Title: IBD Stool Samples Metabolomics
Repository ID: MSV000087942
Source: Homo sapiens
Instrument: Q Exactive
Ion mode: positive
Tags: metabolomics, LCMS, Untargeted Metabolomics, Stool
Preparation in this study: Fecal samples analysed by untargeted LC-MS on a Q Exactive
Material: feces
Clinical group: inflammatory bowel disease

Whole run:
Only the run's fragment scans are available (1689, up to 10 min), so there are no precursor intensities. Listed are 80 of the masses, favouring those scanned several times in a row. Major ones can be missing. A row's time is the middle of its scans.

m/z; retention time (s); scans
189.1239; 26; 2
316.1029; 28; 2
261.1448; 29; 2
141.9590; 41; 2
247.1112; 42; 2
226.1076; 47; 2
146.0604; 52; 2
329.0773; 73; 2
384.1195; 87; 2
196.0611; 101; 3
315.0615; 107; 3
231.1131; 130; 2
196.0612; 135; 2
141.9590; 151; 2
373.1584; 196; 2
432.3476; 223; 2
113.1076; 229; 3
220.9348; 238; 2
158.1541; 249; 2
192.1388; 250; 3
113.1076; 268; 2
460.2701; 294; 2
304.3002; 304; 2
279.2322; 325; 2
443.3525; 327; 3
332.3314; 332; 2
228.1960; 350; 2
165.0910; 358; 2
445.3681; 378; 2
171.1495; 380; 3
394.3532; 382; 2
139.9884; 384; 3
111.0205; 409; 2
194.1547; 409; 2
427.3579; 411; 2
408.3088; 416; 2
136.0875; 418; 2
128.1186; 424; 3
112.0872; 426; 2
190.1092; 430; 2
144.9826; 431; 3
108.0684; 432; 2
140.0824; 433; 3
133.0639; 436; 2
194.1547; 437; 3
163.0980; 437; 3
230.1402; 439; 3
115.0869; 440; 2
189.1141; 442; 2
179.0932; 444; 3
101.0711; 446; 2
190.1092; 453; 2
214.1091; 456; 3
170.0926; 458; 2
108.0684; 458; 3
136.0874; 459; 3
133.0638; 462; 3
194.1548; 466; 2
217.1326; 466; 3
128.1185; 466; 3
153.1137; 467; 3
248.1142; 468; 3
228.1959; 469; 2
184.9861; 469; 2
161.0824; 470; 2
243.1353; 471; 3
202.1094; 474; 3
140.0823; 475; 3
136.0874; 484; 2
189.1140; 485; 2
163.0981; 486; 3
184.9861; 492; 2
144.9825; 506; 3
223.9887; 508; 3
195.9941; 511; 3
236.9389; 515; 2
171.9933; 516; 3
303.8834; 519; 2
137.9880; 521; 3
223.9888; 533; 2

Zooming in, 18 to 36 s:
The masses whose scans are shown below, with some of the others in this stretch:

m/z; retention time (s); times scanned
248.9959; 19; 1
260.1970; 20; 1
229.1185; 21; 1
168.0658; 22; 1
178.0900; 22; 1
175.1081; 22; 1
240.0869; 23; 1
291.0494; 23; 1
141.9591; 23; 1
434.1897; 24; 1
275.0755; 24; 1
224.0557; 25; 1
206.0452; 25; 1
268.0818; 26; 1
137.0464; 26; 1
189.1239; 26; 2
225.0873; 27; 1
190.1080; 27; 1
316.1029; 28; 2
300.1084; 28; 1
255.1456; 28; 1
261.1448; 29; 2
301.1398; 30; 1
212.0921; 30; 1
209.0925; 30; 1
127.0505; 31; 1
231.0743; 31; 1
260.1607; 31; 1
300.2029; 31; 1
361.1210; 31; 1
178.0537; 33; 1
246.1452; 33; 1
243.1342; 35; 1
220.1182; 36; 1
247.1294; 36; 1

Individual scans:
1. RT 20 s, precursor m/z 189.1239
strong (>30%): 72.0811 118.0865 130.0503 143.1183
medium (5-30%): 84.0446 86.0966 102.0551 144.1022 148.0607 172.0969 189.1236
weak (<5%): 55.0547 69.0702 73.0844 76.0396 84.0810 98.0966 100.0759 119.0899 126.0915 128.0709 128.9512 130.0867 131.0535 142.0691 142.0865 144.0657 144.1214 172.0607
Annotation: Ion C8H17N2O3+, likely [M+H]+ of C8H16N2O3; structure open. Estimated probability 0.98. Class: Carboxylic acids and derivatives.
Chance of each structure for C8H16N2O3 [M+H]+:
  Ala-Val, CC(N)C(=O)NC(C(=O)O)C(C)C: 15%
  2-(3-aminopropanoylamino)-3-methylbutanoic acid, CC(C)C(NC(=O)CCN)C(=O)O: 4%
  not listed: 81%
Peak formulas, by exact mass:
  72.0811 C4H10N+
  84.0446 C4H6NO+
  86.0966 C5H12N+
  102.0551 C4H8NO2+
  118.0865 C5H12NO2+
  130.0503 C5H8NO3+
  143.1183 C7H15N2O+
  144.1022 C7H14NO2+
  172.0969 C8H14NO3+
  189.1236 precursor

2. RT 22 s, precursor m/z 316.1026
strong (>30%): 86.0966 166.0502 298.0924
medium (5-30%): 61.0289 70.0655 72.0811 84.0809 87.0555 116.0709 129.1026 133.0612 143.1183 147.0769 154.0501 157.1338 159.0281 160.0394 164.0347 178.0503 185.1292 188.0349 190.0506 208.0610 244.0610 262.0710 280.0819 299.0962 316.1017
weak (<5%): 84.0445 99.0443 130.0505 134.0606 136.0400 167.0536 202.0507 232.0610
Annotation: Ion C13H18NO8+, likely [M+H]+ of C13H17NO8; structure open. Estimated probability 0.96.
Peak formulas, by exact mass:
  61.0289 C2H5O2+
  70.0655 C4H8N+
  72.0811 C4H10N+
  84.0445 C4H6NO+
  84.0809 C5H10N+
  86.0966 C5H12N+
  99.0443 C5H7O2+
  116.0709 C5H10NO2+
  130.0505 C5H8NO3+
  154.0501 C7H8NO3+
  160.0394 C9H6NO2+
  164.0347 C8H6NO3+
  166.0502 C8H8NO3+
  178.0503 C9H8NO3+
  188.0349 C10H6NO3+
  190.0506 C10H8NO3+
  202.0507 C11H8NO3+
  208.0610 C10H10NO4+
  232.0610 C12H10NO4+
  244.0610 C13H10NO4+
  262.0710 C13H12NO5+
  280.0819 C13H14NO6+
  298.0924 C13H16NO7+
  316.1017 precursor

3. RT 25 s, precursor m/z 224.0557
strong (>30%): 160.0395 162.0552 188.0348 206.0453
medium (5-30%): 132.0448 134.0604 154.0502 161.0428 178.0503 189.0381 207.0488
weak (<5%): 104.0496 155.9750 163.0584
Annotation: Ion C10H10NO5+, likely [M+H]+ of C10H9NO5; structure open. Estimated probability 0.99.
Chance of each structure for C10H9NO5 [M+H]+:
  2,3-dihydro-3,5-dihydroxy-2-oxo-3-indoleacetic acid, O=C(O)CC1(O)C(=O)Nc2ccc(O)cc21: 10%
  not listed: 90%
Peak formulas, by exact mass:
  132.0448 C8H6NO+
  134.0604 C8H8NO+
  154.0502 C7H8NO3+
  160.0395 C9H6NO2+
  162.0552 C9H8NO2+
  178.0503 C9H8NO3+
  188.0348 C10H6NO3+
  206.0453 C10H8NO4+

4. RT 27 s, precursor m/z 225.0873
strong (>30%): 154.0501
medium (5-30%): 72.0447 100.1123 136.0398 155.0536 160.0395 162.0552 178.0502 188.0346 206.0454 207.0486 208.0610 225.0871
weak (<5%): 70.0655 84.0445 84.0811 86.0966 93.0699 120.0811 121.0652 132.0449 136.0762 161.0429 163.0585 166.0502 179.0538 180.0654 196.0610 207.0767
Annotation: Ion C10H13N2O4+, likely [M+H]+ of C10H12N2O4; structure open. Estimated probability 0.95. Class: Benzene and substituted derivatives.
Chance of each structure for C10H12N2O4 [M+H]+:
  3-(3-aminopropanoylamino)-4-hydroxybenzoic acid, NCCC(=O)Nc1cc(C(=O)O)ccc1O: 18%
  5-(3-aminopropanoylamino)-2-hydroxybenzoic acid, NCCC(=O)Nc1ccc(O)c(C(=O)O)c1: 11%
  NCCC(=O)c1cc(O)c(O)cc1NC=O (in silico): 3%
  not listed: 68%
Peak formulas, by exact mass:
  72.0447 C3H6NO+
  136.0398 C7H6NO2+
  154.0501 C7H8NO3+
  160.0395 C9H6NO2+
  162.0552 C9H8NO2+
  178.0502 C9H8NO3+
  196.0610 C9H10NO4+
  207.0767 C10H11N2O3+
  208.0610 C10H10NO4+
  225.0871 precursor

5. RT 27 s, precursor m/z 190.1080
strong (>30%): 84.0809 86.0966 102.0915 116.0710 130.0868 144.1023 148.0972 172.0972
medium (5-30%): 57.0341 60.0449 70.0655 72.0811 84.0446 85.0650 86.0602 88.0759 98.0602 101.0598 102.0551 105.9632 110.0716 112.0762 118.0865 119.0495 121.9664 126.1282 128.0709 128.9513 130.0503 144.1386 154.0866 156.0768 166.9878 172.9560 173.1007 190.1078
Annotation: The ion is C8H16NO4+. Estimated probability 1.00.
Peak formulas, by exact mass:
  57.0341 C3H5O+
  60.0449 C2H6NO+
  70.0655 C4H8N+
  72.0811 C4H10N+
  84.0446 C4H6NO+
  84.0809 C5H10N+
  85.0650 C5H9O+
  86.0602 C4H8NO+
  86.0966 C5H12N+
  88.0759 C4H10NO+
  98.0602 C5H8NO+
  101.0598 C5H9O2+
  102.0551 C4H8NO2+
  102.0915 C5H12NO+
  112.0762 C6H10NO+
  116.0710 C5H10NO2+
  118.0865 C5H12NO2+
  119.0495 C8H7O+
  128.0709 C6H10NO2+
  130.0503 C5H8NO3+
  130.0868 C6H12NO2+
  144.1023 C7H14NO2+
  148.0972 C6H14NO3+
  154.0866 C8H12NO2+
  172.0972 C8H14NO3+
  190.1078 precursor

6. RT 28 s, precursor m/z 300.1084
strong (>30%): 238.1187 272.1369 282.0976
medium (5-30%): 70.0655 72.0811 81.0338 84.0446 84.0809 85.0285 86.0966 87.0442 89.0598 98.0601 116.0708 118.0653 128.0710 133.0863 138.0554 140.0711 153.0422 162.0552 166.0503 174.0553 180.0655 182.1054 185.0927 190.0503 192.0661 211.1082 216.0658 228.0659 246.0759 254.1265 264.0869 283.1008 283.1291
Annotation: Ion C13H18NO7+, likely [M+H]+ of C13H17NO7; structure open. Estimated probability 0.97.
Chance of each structure for C13H17NO7 [M+H]+:
  2-[(1,3-benzodioxol-5-ylamino)methyl]oxane-2,3,4,5-tetrol, OC1COC(O)(CNc2ccc3c(c2)OCO3)C(O)C1O: 9%
  O=CC(Nc1ccc(C(=O)O)cc1)C(O)C(O)C(O)CO (in silico): 8%
  O=C(O)c1ccc(NCC(=O)C(O)C(O)C(O)CO)cc1 (in silico): 3%
  not listed: 80%
Peak formulas, by exact mass:
  70.0655 C4H8N+
  72.0811 C4H10N+
  81.0338 C5H5O+
  84.0446 C4H6NO+
  84.0809 C5H10N+
  85.0285 C4H5O2+
  86.0966 C5H12N+
  87.0442 C4H7O2+
  89.0598 C4H9O2+
  98.0601 C5H8NO+
  116.0708 C5H10NO2+
  118.0653 C8H8N+
  128.0710 C6H10NO2+
  133.0863 C6H13O3+
  138.0554 C7H8NO2+
  140.0711 C7H10NO2+
  162.0552 C9H8NO2+
  166.0503 C8H8NO3+
  174.0553 C10H8NO2+
  180.0655 C9H10NO3+
  190.0503 C10H8NO3+
  192.0661 C10H10NO3+
  216.0658 C12H10NO3+
  228.0659 C13H10NO3+
  246.0759 C13H12NO4+
  264.0869 C13H14NO5+
  282.0976 C13H16NO6+

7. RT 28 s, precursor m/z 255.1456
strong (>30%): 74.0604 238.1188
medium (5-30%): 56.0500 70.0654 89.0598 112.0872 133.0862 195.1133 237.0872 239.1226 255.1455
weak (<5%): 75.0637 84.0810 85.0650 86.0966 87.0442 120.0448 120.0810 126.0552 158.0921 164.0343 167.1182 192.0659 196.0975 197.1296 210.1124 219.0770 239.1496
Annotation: Ion C11H19N4O3+, likely [M+NH4]+ of C11H15N3O3; structure open. Estimated probability 0.93.
Chance of each structure for C11H15N3O3 [M+NH4]+:
  CC(O)C(N)C(=O)Nc1ccc(C(N)=O)cc1 (in silico): 20%
  4-[(2-amino-3-hydroxy-2-methylpropanoyl)amino]benzamide, CC(N)(CO)C(=O)Nc1ccc(C(N)=O)cc1: 3%
  not listed: 77%
Peak formulas, by exact mass:
  56.0500 C3H6N+
  70.0654 C4H8N+
  74.0604 C3H8NO+
  87.0442 C4H7O2+
  112.0872 C5H10N3+
  167.1182 C9H15N2O+
  195.1133 C10H15N2O2+
  238.1188 C11H16N3O3+
  255.1455 precursor

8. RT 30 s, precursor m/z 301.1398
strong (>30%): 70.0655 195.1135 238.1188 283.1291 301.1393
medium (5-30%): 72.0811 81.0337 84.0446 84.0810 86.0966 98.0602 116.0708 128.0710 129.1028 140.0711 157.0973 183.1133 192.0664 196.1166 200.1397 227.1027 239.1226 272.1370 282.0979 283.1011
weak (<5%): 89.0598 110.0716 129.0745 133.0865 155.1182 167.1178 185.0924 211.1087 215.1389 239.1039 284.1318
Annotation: Ion C13H21N2O6+, likely [M+H]+ of C13H20N2O6; structure open. This scan alone may not settle the call. Estimated probability 0.75.
Peak formulas, by exact mass:
  70.0655 C4H8N+
  72.0811 C4H10N+
  81.0337 C5H5O+
  84.0446 C4H6NO+
  84.0810 C5H10N+
  86.0966 C5H12N+
  89.0598 C4H9O2+
  98.0602 C5H8NO+
  116.0708 C5H10NO2+
  128.0710 C6H10NO2+
  129.1028 C6H13N2O+
  133.0865 C6H13O3+
  140.0711 C7H10NO2+
  155.1182 C8H15N2O+
  157.0973 C7H13N2O2+
  183.1133 C9H15N2O2+
  185.0924 C8H13N2O3+
  192.0664 C10H10NO3+
  195.1135 C10H15N2O2+
  215.1389 C10H19N2O3+
  227.1027 C10H15N2O4+
  239.1039 C11H15N2O4+
  283.1291 C13H19N2O5+
  301.1393 precursor

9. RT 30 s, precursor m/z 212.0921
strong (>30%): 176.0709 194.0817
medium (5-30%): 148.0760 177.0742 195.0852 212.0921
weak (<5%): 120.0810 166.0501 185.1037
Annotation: The ion is C10H14NO4+. Estimated probability 1.00. Class: Benzene and substituted derivatives.
Peak formulas, by exact mass:
  148.0760 C9H10NO+
  166.0501 C8H8NO3+
  176.0709 C10H10NO2+
  194.0817 C10H12NO3+
  212.0921 precursor

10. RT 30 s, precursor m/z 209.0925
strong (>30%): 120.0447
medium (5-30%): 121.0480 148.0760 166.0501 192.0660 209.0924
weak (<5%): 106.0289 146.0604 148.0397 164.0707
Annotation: The ion is C10H13N2O3+. Estimated probability 1.00.
Chance of each structure for C10H12N2O3 [M+H]+:
  2-[(4-aminobenzoyl)amino]propanoic acid, CC(NC(=O)c1ccc(N)cc1)C(=O)O: 8%
  4-Aminobenzoyl-(beta)-alanine, Nc1ccc(C(=O)NCCC(=O)O)cc1: 8%
  not listed: 84%
Peak formulas, by exact mass:
  120.0447 C7H6NO+
  148.0760 C9H10NO+
  164.0707 C9H10NO2+
  166.0501 C8H8NO3+
  192.0660 C10H10NO3+
  209.0924 precursor

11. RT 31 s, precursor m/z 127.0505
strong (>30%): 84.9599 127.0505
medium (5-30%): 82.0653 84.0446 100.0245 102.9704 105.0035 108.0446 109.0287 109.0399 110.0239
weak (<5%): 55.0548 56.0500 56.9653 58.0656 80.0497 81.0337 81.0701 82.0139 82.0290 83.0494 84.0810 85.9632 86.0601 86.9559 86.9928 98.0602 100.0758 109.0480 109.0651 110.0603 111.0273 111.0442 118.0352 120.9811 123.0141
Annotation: The ion is C5H7N2O2+.

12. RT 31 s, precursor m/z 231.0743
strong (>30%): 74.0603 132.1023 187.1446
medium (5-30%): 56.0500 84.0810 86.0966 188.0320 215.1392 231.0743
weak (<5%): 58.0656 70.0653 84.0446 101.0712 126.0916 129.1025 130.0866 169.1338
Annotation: The ion is C10H12N2NaO3+. Another ion of the same compound would help confirm this. Estimated probability 0.92.
Peak formulas, by exact mass:
  56.0500 C3H6N+
  58.0656 C3H8N+
  74.0603 C3H8NO+
  84.0810 C5H10N+
  101.0712 C4H9N2O+
  126.0916 C7H12NO+
  188.0320 C8H7NNaO3+
  231.0743 precursor

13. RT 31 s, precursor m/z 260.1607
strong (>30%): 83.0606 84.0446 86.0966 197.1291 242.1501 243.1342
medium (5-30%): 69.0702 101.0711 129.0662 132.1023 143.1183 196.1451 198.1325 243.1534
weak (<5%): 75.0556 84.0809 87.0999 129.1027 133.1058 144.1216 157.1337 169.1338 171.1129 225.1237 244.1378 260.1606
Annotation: Ion C11H22N3O4+, likely [M+H]+ of C11H21N3O4; structure open. Estimated probability 1.00. Class: Carboxylic acids and derivatives.
Chance of each structure for C11H21N3O4 [M+H]+:
  Gln-Ile, CCC(C)C(NC(=O)C(N)CCC(N)=O)C(=O)O: 10%
  Gln-Leu, CC(C)CC(NC(=O)C(N)CCC(N)=O)C(=O)O: 6%
  not listed: 84%
Peak formulas, by exact mass:
  69.0702 C5H9+
  83.0606 C4H7N2+
  84.0446 C4H6NO+
  86.0966 C5H12N+
  101.0711 C4H9N2O+
  129.0662 C5H9N2O2+
  132.1023 C6H14NO2+
  143.1183 C7H15N2O+
  171.1129 C8H15N2O2+
  196.1451 C10H18N3O+
  197.1291 C10H17N2O2+
  242.1501 C11H20N3O3+
  243.1342 C11H19N2O4+
  260.1606 precursor

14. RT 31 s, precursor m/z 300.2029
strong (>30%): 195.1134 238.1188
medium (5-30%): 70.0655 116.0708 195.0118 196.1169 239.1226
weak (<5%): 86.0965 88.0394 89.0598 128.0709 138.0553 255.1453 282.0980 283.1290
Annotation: Small ions: 70.0655 C4H8N+.

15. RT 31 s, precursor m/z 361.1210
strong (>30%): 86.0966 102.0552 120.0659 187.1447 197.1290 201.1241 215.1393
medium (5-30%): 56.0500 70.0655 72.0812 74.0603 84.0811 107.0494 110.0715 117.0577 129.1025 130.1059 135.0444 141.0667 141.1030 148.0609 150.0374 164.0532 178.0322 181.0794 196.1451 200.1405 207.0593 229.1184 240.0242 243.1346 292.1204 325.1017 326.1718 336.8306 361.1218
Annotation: Small ions: 148.0609 C5H10NO4+, 141.1030 C7H13N2O+, 129.1025 C6H13N2O+, 120.0659 C4H10NO3+, 110.0715 C5H8N3+, 107.0494 C7H7O+, 102.0552 C4H8NO2+, 86.0966 C5H12N+, 84.0811 C5H10N+, 74.0603 C3H8NO+, 72.0812 C4H10N+, 70.0655 C4H8N+, 56.0500 C3H6N+. Often a marker: 86.0966 (leucine or isoleucine immonium); isomers are possible.

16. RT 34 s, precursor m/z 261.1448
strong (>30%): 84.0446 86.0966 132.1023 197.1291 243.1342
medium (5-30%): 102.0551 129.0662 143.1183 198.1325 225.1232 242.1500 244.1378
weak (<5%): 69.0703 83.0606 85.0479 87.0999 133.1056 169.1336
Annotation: Ion C11H21N2O5+, likely [M+H]+ of C11H20N2O5; structure open. Estimated probability 0.99. Class: Carboxylic acids and derivatives.
Chance of each structure for C11H20N2O5 [M+H]+:
  glutamylisoleucine, CCC(C)C(NC(=O)C(N)CCC(=O)O)C(=O)O: 43%
  Glu-Leu, CC(C)CC(NC(=O)C(N)CCC(=O)O)C(=O)O: 3%
  gamma-Glu-Ile, CCC(C)C(NC(=O)CCC(N)C(=O)O)C(=O)O: 3%
  not listed: 51%
Peak formulas, by exact mass:
  84.0446 C4H6NO+
  86.0966 C5H12N+
  102.0551 C4H8NO2+
  129.0662 C5H9N2O2+
  132.1023 C6H14NO2+
  143.1183 C7H15N2O+
  197.1291 C10H17N2O2+
  225.1232 C11H17N2O3+
  243.1342 C11H19N2O4+

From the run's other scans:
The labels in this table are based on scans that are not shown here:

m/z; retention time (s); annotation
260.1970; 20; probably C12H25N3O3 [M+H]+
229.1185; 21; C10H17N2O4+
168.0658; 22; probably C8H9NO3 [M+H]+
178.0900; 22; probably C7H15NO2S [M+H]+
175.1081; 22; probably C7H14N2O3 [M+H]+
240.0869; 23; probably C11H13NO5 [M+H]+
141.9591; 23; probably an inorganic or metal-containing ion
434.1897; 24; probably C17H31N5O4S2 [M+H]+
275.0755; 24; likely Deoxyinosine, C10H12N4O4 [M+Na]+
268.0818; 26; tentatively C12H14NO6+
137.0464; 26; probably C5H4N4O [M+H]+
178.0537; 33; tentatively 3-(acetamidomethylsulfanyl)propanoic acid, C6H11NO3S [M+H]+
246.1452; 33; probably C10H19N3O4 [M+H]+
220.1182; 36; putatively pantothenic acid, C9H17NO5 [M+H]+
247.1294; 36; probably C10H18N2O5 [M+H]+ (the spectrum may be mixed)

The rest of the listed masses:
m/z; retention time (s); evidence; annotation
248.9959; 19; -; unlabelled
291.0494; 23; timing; probably [M+K]+ of the molecule that gives 275.0755 (likely Deoxyinosine)
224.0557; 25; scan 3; probably C10H9NO5 [M+H]+
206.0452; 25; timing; probably [M+H-H2O]+ of the molecule that gives 224.0557 (C10H9NO5)
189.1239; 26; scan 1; probably C8H16N2O3 [M+H]+
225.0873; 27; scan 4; probably C10H12N2O4 [M+H]+
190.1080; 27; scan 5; C8H16NO4+
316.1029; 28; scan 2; probably C13H17NO8 [M+H]+
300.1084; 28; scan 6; probably C13H17NO7 [M+H]+
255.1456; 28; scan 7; probably C11H15N3O3 [M+NH4]+
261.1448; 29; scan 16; probably C11H20N2O5 [M+H]+
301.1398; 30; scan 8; probably C13H20N2O6 [M+H]+
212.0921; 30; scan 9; C10H14NO4+
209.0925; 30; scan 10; C10H13N2O3+
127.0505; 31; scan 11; probably C5H7N2O2+
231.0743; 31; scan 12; probably C10H12N2NaO3+
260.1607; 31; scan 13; probably C11H21N3O4 [M+H]+
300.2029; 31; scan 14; unlabelled
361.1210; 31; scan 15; unlabelled
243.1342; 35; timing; probably [M+H-NH3]+ of the molecule that gives 260.1607 (C11H21N3O4)

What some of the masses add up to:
- At 24 s, 2 masses probably come from one molecule, likely Deoxyinosine (C10H12N4O4): 275.0755 [M+Na]+ and 291.0494 [M+K]+.
- At 25 s, 2 masses probably come from one molecule, C10H9NO5: 224.0557 [M+H]+ and 206.0452 [M+H-H2O]+.
- At 31 s, 2 masses probably come from one molecule, C11H21N3O4: 260.1607 [M+H]+ and 243.1342 [M+H-NH3]+.